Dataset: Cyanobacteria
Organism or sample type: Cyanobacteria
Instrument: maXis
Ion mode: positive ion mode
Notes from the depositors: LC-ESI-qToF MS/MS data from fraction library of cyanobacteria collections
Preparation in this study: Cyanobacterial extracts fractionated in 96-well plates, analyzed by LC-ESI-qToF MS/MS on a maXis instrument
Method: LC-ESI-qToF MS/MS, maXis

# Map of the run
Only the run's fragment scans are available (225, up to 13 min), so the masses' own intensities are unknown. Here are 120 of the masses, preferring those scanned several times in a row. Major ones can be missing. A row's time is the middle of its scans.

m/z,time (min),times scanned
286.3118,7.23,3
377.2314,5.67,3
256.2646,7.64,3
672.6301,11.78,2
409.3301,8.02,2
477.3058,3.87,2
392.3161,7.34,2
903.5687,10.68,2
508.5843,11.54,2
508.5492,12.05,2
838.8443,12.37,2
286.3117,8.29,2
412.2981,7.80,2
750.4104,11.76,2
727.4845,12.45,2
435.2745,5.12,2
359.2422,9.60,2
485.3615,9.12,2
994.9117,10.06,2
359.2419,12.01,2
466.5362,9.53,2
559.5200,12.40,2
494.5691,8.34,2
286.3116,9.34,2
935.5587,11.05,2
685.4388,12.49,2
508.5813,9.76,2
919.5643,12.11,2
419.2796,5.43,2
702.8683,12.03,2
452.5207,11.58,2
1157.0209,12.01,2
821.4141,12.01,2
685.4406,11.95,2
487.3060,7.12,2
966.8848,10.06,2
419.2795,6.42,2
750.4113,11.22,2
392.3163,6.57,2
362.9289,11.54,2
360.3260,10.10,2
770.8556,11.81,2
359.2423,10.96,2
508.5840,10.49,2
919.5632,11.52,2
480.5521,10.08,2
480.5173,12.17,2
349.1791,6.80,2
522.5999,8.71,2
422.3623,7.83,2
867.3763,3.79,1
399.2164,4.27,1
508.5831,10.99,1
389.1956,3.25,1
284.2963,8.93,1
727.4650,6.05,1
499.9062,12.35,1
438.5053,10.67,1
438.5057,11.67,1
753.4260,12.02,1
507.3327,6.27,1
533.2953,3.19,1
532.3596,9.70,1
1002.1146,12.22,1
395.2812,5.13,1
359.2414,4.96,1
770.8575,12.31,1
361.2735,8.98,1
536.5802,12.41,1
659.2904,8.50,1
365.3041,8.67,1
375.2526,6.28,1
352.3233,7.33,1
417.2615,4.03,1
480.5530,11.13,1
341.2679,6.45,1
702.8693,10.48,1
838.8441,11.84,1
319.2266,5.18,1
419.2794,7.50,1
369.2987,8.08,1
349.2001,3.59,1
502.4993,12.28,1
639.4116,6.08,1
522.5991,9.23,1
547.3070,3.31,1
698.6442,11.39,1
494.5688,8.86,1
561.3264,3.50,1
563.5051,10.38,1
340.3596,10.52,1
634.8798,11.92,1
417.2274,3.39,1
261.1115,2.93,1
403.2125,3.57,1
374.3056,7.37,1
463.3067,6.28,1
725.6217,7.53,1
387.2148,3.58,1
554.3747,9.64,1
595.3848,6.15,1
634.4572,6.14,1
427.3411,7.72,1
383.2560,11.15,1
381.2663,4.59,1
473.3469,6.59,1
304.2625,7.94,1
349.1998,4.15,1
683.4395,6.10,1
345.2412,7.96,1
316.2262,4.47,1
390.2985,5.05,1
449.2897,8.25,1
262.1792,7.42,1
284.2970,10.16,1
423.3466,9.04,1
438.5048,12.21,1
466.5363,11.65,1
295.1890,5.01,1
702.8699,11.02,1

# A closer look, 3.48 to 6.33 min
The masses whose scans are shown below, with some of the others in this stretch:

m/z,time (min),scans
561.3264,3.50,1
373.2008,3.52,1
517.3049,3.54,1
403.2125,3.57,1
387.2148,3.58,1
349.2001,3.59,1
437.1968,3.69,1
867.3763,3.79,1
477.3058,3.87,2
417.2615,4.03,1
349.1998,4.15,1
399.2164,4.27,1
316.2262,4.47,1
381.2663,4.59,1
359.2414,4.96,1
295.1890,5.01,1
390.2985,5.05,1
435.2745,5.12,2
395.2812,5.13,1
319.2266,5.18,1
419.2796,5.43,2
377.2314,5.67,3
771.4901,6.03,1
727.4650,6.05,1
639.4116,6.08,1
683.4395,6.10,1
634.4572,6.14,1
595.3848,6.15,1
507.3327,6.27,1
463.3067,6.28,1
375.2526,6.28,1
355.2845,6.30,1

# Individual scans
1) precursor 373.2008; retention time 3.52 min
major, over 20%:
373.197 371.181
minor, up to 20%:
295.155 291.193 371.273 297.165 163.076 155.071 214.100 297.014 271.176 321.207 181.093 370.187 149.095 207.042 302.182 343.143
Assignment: Tentative composition C22H29O5+.

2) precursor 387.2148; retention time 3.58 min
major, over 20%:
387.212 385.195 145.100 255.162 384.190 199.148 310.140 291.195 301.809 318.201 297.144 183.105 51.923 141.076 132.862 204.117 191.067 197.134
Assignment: Tentative composition C21H32NaO5+.

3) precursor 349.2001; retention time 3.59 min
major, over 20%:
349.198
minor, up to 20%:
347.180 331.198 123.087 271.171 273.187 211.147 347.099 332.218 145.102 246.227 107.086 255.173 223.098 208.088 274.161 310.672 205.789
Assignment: Tentative composition C18H30NaO5+. This scan alone may not settle the call.

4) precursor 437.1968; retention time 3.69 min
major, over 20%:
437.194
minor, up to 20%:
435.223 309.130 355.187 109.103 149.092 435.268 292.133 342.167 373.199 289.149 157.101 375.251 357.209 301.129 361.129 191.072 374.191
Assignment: Tentative composition C24H30NaO6+. Another ion of the same compound would help confirm this.

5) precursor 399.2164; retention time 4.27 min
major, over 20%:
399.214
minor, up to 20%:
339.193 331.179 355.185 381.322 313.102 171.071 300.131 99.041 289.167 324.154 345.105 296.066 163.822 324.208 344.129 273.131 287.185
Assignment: Tentative composition C22H32NaO5+. This scan alone may not settle the call.

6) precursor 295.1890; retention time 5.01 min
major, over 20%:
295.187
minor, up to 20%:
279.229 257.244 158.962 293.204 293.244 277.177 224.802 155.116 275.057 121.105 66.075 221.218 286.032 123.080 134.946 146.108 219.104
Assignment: Tentative composition C17H27O4+. This scan alone may not settle the call.

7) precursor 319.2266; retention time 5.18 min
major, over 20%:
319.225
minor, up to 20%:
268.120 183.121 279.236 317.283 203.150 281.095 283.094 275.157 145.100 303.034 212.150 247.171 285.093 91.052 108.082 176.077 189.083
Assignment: Tentative composition C20H31O3+.

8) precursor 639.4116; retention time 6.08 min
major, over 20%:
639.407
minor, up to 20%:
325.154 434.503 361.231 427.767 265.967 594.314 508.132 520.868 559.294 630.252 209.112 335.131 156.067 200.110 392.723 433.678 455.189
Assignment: Tentative composition C33H60NaO10+. Another ion of the same compound would help confirm this.

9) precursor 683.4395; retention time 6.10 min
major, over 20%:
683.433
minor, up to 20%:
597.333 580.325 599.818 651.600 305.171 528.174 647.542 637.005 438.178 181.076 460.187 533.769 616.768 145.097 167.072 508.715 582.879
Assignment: Tentative composition C35H64NaO11+. Another ion of the same compound would help confirm this.

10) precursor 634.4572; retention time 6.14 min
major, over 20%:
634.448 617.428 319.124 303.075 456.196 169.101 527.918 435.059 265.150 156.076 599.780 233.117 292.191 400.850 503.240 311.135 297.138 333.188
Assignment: Tentative composition C33H64NO10+. This scan alone may not settle the call.

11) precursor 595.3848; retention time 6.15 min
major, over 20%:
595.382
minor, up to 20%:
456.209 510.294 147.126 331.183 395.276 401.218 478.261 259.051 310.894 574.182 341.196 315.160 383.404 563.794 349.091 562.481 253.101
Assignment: Tentative composition C31H56NaO9+. Another ion of the same compound would help confirm this.

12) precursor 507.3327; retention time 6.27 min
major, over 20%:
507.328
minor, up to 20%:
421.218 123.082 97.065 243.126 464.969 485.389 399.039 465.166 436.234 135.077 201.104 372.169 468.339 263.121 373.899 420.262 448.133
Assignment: Tentative composition C29H47O7+. This scan alone may not settle the call.

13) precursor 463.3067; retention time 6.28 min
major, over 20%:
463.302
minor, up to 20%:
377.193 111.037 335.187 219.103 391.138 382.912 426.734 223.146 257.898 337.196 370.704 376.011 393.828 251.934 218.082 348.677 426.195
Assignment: Tentative composition C25H44NaO6+. Another ion of the same compound would help confirm this.

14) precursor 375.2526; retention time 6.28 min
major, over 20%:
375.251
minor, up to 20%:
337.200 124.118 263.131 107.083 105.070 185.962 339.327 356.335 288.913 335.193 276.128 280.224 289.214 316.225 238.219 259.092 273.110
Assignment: Tentative composition C21H36NaO4+. Another ion of the same compound would help confirm this.

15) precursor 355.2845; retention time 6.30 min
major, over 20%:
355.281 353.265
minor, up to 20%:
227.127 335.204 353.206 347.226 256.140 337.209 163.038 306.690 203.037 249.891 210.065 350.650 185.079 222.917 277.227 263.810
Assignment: Tentative composition C21H39O4+. Another ion of the same compound would help confirm this.

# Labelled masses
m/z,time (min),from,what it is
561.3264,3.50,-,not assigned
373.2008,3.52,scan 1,tentatively C22H29O5+
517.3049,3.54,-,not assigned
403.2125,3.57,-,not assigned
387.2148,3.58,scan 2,tentatively C21H32NaO5+
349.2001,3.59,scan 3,tentatively C18H30NaO5+
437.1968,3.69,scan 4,tentatively C24H30NaO6+
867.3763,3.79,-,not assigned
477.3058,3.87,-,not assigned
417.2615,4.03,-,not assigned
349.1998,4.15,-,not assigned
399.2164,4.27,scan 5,tentatively C22H32NaO5+
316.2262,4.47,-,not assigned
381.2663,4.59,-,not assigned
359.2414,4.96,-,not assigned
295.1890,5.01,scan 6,tentatively C17H27O4+
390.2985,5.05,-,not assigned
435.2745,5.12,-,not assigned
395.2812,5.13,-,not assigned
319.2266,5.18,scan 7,tentatively C20H31O3+
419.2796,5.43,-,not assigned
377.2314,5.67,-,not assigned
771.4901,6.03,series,"probably an ethoxylated polymer, in a series with steps of C2H4O"
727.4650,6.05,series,"probably an ethoxylated polymer, in a series with steps of C2H4O"
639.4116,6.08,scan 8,"tentatively C33H60NaO10+, in a PEG-type series, so probably a contaminant"
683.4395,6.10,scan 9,"tentatively C35H64NaO11+, in a PEG-type series, so probably a contaminant"
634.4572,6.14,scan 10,tentatively C33H64NO10+
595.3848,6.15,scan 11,"tentatively C31H56NaO9+, in a PEG-type series, so probably a contaminant"
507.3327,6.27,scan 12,tentatively C29H47O7+
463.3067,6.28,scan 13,tentatively C25H44NaO6+
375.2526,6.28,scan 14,tentatively C21H36NaO4+
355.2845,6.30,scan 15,tentatively C21H39O4+